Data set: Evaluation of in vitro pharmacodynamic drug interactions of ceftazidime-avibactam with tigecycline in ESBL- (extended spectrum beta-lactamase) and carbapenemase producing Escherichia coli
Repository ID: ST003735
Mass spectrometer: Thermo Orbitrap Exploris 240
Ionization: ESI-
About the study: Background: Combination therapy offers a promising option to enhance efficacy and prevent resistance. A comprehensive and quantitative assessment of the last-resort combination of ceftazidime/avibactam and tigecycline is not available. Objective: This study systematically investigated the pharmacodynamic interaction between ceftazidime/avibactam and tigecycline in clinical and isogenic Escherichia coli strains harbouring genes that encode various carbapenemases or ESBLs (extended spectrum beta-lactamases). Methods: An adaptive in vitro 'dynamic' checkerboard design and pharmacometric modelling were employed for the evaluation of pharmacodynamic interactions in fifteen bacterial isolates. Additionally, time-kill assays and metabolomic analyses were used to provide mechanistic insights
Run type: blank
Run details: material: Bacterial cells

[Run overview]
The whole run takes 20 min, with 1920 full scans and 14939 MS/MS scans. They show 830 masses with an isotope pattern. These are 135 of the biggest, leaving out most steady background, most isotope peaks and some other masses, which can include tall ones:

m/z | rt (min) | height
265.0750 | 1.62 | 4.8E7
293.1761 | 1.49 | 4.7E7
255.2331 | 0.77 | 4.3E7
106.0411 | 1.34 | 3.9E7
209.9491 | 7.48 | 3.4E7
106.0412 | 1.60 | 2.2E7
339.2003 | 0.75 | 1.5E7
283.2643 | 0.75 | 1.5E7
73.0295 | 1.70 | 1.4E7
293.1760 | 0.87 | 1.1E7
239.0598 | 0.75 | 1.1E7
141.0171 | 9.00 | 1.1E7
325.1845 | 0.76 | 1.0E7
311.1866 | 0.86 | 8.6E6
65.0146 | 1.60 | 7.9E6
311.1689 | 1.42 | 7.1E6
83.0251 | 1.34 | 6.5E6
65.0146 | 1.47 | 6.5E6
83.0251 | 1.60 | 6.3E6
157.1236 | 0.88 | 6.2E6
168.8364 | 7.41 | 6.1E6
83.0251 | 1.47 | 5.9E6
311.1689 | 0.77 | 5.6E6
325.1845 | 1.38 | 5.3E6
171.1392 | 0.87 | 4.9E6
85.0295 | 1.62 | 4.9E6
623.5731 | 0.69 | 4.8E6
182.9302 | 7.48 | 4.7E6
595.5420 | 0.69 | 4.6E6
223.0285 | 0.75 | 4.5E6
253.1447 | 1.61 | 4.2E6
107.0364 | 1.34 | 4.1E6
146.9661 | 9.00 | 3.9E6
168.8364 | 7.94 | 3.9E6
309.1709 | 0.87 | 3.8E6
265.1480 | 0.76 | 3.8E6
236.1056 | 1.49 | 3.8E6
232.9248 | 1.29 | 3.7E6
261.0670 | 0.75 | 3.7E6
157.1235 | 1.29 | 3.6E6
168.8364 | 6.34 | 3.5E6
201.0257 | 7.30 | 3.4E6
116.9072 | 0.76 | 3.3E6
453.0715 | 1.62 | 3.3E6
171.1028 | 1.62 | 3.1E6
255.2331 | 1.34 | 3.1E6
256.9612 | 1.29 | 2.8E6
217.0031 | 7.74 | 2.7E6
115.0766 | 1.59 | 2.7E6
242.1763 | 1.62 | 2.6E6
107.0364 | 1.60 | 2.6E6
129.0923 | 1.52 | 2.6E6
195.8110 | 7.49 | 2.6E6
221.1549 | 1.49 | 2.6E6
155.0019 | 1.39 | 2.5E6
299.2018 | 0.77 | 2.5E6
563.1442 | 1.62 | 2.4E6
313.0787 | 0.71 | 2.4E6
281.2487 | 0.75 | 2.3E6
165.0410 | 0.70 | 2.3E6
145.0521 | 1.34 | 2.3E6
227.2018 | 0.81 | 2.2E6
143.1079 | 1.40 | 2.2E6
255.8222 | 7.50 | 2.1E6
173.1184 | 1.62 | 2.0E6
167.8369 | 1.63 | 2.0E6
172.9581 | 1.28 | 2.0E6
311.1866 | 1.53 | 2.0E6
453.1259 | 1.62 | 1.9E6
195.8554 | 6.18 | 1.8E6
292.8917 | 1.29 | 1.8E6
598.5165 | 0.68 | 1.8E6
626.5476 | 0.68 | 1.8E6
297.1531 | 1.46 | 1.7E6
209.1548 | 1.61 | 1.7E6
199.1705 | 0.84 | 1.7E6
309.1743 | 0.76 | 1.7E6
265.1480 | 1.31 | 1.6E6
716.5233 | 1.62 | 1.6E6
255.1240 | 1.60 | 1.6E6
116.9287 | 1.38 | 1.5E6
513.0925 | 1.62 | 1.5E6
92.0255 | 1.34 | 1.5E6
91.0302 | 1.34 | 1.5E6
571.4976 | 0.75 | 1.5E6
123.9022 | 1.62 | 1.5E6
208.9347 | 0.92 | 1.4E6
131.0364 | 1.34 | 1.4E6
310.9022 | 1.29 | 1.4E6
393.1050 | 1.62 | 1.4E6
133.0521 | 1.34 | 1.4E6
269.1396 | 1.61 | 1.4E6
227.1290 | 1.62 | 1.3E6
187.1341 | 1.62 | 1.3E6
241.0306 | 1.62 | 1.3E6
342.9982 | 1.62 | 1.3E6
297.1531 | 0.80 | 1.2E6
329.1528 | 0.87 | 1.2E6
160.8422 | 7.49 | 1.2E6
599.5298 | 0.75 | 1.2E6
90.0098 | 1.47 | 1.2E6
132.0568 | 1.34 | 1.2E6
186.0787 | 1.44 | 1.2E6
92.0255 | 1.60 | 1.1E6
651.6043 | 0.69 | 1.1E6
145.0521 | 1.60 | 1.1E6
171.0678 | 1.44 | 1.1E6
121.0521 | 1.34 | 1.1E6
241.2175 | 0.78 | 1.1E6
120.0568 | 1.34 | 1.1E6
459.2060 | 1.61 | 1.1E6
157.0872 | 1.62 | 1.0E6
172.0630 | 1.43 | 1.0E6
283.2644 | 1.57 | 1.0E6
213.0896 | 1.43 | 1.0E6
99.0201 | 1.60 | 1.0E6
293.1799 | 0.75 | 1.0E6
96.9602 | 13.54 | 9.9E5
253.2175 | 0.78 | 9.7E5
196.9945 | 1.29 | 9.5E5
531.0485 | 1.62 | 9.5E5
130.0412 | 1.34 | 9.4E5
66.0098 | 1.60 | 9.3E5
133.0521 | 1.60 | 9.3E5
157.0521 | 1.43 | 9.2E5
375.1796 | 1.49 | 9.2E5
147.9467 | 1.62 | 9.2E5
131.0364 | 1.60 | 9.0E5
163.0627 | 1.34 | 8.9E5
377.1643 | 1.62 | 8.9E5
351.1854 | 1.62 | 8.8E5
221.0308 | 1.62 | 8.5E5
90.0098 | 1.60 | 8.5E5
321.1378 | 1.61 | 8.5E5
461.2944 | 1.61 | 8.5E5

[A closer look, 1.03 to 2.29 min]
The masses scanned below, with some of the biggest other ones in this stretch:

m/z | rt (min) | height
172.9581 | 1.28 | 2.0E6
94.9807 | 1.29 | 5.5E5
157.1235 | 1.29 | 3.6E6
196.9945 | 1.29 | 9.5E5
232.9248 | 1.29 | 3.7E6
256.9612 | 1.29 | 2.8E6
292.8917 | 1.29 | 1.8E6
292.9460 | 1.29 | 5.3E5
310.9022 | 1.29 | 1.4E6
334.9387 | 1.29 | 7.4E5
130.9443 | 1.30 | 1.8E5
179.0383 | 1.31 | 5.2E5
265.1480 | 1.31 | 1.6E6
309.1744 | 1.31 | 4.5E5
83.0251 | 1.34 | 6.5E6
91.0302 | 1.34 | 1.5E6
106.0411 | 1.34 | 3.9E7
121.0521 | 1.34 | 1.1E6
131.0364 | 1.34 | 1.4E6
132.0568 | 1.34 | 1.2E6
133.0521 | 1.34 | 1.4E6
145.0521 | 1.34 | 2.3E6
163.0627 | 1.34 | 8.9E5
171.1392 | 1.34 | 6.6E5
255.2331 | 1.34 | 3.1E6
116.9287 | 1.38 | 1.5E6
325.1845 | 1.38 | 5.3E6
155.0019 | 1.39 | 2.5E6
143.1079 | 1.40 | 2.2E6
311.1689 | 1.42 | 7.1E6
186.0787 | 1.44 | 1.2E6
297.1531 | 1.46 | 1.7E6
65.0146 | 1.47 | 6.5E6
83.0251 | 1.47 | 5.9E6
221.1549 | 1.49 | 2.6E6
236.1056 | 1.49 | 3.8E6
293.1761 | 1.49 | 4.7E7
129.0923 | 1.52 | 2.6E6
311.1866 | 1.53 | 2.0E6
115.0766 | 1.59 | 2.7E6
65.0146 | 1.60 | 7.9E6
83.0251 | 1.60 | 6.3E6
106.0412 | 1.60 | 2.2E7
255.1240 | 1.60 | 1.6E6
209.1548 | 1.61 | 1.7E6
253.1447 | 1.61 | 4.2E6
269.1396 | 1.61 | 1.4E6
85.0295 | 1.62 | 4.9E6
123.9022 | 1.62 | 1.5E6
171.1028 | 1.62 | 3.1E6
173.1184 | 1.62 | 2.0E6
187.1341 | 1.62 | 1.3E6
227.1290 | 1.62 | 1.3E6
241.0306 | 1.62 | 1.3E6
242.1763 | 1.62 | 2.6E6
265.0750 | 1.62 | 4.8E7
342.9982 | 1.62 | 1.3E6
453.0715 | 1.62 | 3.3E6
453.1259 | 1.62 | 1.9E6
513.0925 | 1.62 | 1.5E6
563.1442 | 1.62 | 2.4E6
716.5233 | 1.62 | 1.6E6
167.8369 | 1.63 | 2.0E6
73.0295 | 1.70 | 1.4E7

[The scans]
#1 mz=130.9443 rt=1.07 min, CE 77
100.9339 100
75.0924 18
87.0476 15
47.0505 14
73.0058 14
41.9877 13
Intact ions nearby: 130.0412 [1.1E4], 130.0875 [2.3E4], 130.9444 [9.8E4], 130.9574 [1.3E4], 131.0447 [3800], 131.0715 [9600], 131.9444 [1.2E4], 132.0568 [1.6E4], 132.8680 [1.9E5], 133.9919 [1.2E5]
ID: Losses from the precursor: CH2O to 100.9339.

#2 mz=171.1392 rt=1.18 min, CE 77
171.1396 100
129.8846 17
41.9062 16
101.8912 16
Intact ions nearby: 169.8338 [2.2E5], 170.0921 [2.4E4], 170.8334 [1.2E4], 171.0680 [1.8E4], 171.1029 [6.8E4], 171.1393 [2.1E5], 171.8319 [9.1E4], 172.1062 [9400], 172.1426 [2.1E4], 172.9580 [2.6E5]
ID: Composition C10H19O2-; not identified further. A better scan would help confirm this.

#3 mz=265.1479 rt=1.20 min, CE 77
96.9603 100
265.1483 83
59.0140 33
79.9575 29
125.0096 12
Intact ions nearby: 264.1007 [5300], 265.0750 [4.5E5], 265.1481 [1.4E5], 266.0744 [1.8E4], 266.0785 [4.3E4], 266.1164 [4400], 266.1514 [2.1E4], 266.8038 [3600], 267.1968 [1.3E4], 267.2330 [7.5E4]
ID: C12H25O4S-; most likely C12H26O4S as [M-H]-. No structure assigned. Estimated probability 0.75. Class: Organic sulfuric acids and derivatives. The spectrum may be mixed.
Peak assignments: 59.0140 = C2H3O2- | 96.9603 = HO4S- | 265.1483 = C12H25O4S- precursor
Candidates for C12H26O4S [M-H]-, with the chance of each: Dodecyl sulfate, CCCCCCCCCCCCOS(=O)(=O)O, p=26% | 7-methylundecyl hydrogen sulfate, CCCCC(C)CCCCCCOS(=O)(=O)O, p=7% | 10-methylundecyl hydrogen sulfate, CC(C)CCCCCCCCCOS(=O)(=O)O, p=6% | 6-methylundecyl hydrogen sulfate, CCCCCC(C)CCCCCOS(=O)(=O)O, p=4% | 5-methylundecyl hydrogen sulfate, CCCCCCC(C)CCCCOS(=O)(=O)O, p=4% | none of these, p=53%

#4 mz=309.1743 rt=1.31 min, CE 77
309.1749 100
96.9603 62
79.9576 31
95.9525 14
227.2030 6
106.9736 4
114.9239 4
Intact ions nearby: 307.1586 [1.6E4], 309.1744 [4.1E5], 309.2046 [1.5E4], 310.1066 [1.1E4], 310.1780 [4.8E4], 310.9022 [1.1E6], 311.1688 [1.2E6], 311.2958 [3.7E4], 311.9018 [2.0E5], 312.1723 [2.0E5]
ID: Likely C12-ae1s (tentative), CCCCCCCCCCCCOCCOS(=O)(=O)O or a close isomer (C14H30O5S, [M-H]-). Estimated probability 0.78.
Peak assignments: 96.9603 = HO4S- | 309.1749 = C14H29O5S- precursor

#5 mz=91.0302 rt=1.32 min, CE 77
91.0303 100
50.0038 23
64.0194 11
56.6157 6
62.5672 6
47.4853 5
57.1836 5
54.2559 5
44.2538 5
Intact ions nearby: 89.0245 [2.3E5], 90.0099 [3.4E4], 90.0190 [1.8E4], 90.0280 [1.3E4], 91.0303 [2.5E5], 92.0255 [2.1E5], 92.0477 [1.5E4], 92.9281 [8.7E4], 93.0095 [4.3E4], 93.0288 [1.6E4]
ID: C5H3N2-; most likely C5H4N2 as [M-H]-. No structure assigned. Estimated probability 0.98.
Peak assignments: 50.0038 = C3N- (C2H3N lost) | 64.0194 = C4H2N- (HCN lost) | 91.0303 = C5H3N2- precursor
Candidates for C5H4N2 [M-H]-, with the chance of each: Pyrrole-2-carbonitrile, N#Cc1ccc[nH]1, p=11% | 1H-pyrrole-3-carbonitrile, N#Cc1cc[nH]c1, p=7% | pent-2-enedinitrile, N#CC=CCC#N, p=3% | none of these, p=79%

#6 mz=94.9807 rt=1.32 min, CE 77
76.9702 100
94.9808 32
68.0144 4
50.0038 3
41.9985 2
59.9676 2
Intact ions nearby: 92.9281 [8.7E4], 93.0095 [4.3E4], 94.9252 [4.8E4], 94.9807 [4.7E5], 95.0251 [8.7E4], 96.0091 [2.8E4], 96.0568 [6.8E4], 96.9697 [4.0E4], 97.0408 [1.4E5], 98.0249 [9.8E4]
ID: Composition CH3O3S-; not identified further. A better scan would help confirm this. Estimated probability 0.98.
Peak assignments: 76.9702 = CHO2S- (H2O lost) | 94.9808 = CH3O3S- precursor
Candidates for CH4O3S [M-H]-, with the chance of each: Methanesulfonic acid, CS(=O)(=O)O, p=22% | C=S(=O)(O)O, p=5% | hydroxymethanesulfinic acid, O=S(O)CO, p=3% | none of these, p=70%

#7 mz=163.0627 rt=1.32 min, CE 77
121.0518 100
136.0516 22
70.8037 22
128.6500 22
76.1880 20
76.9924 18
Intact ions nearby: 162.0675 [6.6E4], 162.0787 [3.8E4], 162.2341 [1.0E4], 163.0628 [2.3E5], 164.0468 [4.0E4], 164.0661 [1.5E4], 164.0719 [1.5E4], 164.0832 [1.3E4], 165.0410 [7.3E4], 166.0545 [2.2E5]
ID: C7H7N4O-; most likely C7H8N4O as [M-H]-. No structure assigned. A better scan would help confirm this. Estimated probability 0.90.
Peak assignments: 121.0518 = C5H5N4- (C2H2O lost) | 136.0516 = C6H6N3O- (HCN lost)
Candidates for C7H8N4O [M-H]-, with the chance of each: 2,5-dimethyl-1H-[1,2,4]triazolo[1,5-a]pyrimidin-7-one, Cc1cc(=O)n2[nH]c(C)nc2n1, p=16% | 2-amino-5-methyl-6H-pyrazolo[1,5-a]pyrimidin-7-one, CC1=Nc2cc(N)nn2C(=O)C1, p=3% | none of these, p=81%

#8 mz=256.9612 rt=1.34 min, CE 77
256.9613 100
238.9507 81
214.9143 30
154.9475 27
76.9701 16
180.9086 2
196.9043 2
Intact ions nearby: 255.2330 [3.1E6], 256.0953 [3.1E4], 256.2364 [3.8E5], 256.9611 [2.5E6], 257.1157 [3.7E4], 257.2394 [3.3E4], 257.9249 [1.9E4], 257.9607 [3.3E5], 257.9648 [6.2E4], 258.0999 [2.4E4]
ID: Likely inorganic or metal-containing ion. Estimated probability 0.80.

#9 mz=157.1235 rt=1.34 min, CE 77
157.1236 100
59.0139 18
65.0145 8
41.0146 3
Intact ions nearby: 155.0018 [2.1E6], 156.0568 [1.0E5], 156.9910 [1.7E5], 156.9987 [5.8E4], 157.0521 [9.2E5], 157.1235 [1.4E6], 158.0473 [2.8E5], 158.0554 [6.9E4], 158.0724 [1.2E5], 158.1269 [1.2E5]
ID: C9H17O2-; most likely C9H18O2 as [M-H]-. No structure assigned. Estimated probability 0.73.
Peak assignments: 59.0139 = C2H3O2- (C7H14 lost) | 157.1236 = C9H17O2- precursor
Candidates for C9H18O2 [M-H]-, with the chance of each: Heptyl acetate, CCCCCCCOC(C)=O, p=25% | none of these, p=75%

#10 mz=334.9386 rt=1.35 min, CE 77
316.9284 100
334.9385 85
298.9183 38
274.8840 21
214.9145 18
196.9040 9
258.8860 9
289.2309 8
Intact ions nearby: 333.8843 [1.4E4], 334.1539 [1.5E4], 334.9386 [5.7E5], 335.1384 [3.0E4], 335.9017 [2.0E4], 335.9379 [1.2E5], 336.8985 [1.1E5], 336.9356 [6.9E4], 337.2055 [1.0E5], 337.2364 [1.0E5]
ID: Likely inorganic or metal-containing ion. Estimated probability 0.80.

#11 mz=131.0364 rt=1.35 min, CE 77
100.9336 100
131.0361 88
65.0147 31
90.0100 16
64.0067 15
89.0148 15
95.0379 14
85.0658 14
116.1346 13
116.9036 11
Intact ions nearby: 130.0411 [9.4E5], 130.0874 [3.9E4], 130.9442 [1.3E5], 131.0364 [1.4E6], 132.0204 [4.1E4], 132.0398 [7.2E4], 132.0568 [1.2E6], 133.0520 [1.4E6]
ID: Composition C6H3N4-; not identified further. A better scan would help confirm this.

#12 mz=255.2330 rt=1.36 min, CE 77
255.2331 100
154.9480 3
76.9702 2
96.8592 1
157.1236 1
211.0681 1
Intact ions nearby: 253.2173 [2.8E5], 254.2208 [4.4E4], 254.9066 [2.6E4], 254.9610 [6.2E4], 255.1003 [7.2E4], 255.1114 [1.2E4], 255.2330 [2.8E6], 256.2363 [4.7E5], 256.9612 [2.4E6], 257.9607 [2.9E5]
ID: Best ion formula, uncertain: C16H31O2-.

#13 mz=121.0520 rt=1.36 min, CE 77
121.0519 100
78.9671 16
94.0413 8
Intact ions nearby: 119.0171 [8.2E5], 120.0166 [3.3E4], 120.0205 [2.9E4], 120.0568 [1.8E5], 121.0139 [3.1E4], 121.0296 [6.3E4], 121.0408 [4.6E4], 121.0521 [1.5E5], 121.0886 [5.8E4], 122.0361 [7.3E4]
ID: Comes out with scan 7, which has this ion among its fragments, so it may be a piece formed before the scan. From this scan alone: Composition C5H5N4-; not identified further. A better scan would help confirm this. The spectrum may be mixed.

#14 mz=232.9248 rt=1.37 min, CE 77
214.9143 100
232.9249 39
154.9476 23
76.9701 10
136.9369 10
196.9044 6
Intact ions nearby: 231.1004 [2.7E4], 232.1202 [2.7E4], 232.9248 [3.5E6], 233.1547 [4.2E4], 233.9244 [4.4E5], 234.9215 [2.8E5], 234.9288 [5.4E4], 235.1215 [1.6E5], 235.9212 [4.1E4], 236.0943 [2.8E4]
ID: Likely inorganic or metal-containing ion. Estimated probability 0.80.

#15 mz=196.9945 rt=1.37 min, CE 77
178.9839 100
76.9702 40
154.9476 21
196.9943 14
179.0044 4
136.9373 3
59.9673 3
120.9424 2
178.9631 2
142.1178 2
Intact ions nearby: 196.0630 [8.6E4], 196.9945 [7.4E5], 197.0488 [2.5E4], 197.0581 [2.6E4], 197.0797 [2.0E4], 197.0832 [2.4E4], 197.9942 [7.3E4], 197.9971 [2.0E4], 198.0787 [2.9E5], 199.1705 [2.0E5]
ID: Likely inorganic or metal-containing ion. Estimated probability 0.80.

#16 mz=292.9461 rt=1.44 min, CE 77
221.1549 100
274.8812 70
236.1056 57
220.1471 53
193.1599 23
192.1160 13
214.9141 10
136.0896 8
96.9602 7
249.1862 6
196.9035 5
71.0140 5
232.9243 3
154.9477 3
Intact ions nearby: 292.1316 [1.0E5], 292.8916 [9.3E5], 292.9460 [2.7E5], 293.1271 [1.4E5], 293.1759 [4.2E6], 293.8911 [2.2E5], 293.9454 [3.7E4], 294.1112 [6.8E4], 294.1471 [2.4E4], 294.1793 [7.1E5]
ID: Likely inorganic or metal-containing ion. Estimated probability 0.80. The spectrum may be mixed.

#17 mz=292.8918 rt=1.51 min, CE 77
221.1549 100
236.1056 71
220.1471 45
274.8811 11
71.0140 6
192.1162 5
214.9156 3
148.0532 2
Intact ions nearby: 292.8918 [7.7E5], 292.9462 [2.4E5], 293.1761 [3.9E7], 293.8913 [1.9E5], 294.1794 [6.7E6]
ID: Likely inorganic or metal-containing ion. A better scan would help confirm this. Estimated probability 0.78. The spectrum may be mixed.

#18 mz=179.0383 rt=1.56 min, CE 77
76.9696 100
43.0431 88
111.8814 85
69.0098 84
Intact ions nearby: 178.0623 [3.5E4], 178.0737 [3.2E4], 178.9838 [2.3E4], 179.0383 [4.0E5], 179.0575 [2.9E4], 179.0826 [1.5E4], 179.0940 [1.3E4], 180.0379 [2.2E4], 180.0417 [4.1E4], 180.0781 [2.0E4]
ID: Best ion formula, uncertain: C6H11O4S-.

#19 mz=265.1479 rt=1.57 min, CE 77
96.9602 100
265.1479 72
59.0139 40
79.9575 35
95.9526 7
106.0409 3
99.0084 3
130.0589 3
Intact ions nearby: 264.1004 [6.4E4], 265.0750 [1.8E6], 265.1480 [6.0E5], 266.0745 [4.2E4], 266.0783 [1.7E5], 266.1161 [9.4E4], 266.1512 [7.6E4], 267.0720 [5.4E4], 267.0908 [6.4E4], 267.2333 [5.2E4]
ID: Likely Dodecyl sulfate, CCCCCCCCCCCCOS(=O)(=O)O or a close isomer (C12H26O4S, [M-H]-). Estimated probability 0.89. The spectrum may be mixed.
Peak assignments: 59.0139 = C2H3O2- | 96.9602 = HO4S- | 265.1479 = C12H25O4S- precursor

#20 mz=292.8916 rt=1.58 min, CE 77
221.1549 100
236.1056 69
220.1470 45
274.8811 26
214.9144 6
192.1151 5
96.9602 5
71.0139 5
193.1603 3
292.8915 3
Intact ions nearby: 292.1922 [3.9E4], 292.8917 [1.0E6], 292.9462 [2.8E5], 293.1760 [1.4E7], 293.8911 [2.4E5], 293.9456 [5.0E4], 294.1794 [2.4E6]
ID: Likely inorganic or metal-containing ion. A better scan would help confirm this. Estimated probability 0.78. The spectrum may be mixed.

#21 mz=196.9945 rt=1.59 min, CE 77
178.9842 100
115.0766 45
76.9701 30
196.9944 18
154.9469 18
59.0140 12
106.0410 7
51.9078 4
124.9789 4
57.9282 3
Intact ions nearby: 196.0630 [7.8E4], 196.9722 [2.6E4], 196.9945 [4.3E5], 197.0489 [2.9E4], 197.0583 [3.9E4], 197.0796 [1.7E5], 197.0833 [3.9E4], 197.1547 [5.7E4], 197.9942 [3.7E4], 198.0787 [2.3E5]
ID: Losses from the precursor: H2O to 178.9842, C3H6 to 154.9469.

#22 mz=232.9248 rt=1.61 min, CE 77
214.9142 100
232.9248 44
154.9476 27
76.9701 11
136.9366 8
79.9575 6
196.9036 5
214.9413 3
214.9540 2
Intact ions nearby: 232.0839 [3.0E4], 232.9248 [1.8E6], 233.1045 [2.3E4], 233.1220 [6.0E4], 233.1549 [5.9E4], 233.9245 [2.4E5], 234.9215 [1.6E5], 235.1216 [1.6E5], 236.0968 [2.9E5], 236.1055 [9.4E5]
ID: Likely inorganic or metal-containing ion. Estimated probability 0.80.

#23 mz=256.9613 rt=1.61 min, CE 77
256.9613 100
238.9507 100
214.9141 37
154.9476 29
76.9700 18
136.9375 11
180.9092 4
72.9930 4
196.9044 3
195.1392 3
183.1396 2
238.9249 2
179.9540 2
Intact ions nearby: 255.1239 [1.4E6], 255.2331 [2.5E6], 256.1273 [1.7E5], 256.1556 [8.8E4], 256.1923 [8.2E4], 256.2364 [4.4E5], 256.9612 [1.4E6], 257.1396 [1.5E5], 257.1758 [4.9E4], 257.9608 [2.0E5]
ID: Likely inorganic or metal-containing ion. Estimated probability 0.80.

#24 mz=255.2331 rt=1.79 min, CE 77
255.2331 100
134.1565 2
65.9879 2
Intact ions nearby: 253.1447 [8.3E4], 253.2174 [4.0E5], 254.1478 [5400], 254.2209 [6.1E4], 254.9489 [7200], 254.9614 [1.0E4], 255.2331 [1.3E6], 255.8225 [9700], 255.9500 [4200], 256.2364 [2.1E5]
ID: Composition C16H31O2-; not identified further. A better scan would help confirm this.

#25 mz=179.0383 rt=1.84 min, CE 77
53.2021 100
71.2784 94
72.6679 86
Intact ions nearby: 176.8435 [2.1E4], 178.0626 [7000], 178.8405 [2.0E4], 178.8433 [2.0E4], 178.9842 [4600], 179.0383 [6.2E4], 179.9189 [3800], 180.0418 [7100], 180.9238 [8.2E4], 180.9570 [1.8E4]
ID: Best ion formula, uncertain: C6H11O4S-. Another ion of the same compound would help confirm this. Much of the strong signal is not assigned to this ion.

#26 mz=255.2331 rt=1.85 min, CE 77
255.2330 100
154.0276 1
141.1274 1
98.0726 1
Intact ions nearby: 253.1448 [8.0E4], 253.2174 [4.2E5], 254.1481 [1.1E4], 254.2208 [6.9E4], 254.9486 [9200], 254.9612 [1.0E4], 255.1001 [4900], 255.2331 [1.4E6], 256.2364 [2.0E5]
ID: Composition C16H31O2-; not identified further. A better scan would help confirm this.

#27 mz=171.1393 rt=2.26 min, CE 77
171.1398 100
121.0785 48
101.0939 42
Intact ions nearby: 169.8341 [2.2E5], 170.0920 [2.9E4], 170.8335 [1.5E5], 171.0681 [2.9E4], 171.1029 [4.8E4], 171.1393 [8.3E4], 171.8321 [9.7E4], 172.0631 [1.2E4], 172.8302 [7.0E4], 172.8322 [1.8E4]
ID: Best ion formula, uncertain: C10H19O2-. A better scan would help confirm this. The spectrum may be mixed.

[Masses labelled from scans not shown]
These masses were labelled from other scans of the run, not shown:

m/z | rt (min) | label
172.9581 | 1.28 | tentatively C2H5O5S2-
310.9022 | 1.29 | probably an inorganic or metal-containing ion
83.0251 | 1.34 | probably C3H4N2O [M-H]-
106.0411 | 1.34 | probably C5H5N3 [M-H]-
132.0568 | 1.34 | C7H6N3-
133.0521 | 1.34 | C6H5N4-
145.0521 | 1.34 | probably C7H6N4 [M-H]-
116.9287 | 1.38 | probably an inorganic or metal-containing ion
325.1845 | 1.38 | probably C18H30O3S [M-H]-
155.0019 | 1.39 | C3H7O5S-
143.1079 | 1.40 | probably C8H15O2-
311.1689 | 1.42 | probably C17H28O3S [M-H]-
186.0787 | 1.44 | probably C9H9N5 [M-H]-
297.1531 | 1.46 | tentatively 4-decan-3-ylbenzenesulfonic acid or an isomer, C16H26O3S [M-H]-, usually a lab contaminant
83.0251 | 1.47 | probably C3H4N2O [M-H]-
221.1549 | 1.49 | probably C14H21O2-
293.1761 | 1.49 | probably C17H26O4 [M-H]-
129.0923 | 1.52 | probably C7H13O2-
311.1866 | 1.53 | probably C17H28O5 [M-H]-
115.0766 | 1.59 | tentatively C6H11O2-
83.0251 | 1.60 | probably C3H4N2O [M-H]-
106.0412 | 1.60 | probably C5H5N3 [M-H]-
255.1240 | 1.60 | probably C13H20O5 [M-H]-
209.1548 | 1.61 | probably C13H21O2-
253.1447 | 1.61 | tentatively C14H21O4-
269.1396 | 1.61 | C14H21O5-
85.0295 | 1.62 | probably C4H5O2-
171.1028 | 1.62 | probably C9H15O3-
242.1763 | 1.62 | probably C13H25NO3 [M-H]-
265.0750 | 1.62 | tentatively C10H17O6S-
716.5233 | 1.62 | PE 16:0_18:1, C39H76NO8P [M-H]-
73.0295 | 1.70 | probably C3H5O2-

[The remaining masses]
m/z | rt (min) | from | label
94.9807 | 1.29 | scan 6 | probably CH3O3S-
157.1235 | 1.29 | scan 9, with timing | C9H17O2-, probably an in-source fragment of the molecule that gives 255.2331 (tentatively C16H31O2-)
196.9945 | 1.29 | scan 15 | probably an inorganic or metal-containing ion
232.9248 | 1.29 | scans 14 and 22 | probably an inorganic or metal-containing ion
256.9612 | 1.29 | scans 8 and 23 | probably an inorganic or metal-containing ion
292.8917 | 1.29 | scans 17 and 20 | probably an inorganic or metal-containing ion
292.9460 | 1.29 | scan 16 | probably an inorganic or metal-containing ion
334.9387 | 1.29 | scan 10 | probably an inorganic or metal-containing ion
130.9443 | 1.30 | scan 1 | no label
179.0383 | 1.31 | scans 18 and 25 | tentatively C6H11O4S-
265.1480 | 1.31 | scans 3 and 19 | likely Dodecyl sulfate or an isomer, C12H26O4S [M-H]- (the spectrum may be mixed), usually a lab contaminant
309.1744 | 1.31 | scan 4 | likely C12-ae1s (tentative) or an isomer, C14H30O5S [M-H]-, usually a lab contaminant
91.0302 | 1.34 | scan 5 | probably C5H4N2 [M-H]-
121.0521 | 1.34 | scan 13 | probably C5H5N4- (the spectrum may be mixed)
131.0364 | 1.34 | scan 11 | probably C6H3N4-
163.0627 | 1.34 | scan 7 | probably C7H8N4O [M-H]-
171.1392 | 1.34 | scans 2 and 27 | probably C10H19O2-
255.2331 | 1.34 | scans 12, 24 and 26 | tentatively C16H31O2-
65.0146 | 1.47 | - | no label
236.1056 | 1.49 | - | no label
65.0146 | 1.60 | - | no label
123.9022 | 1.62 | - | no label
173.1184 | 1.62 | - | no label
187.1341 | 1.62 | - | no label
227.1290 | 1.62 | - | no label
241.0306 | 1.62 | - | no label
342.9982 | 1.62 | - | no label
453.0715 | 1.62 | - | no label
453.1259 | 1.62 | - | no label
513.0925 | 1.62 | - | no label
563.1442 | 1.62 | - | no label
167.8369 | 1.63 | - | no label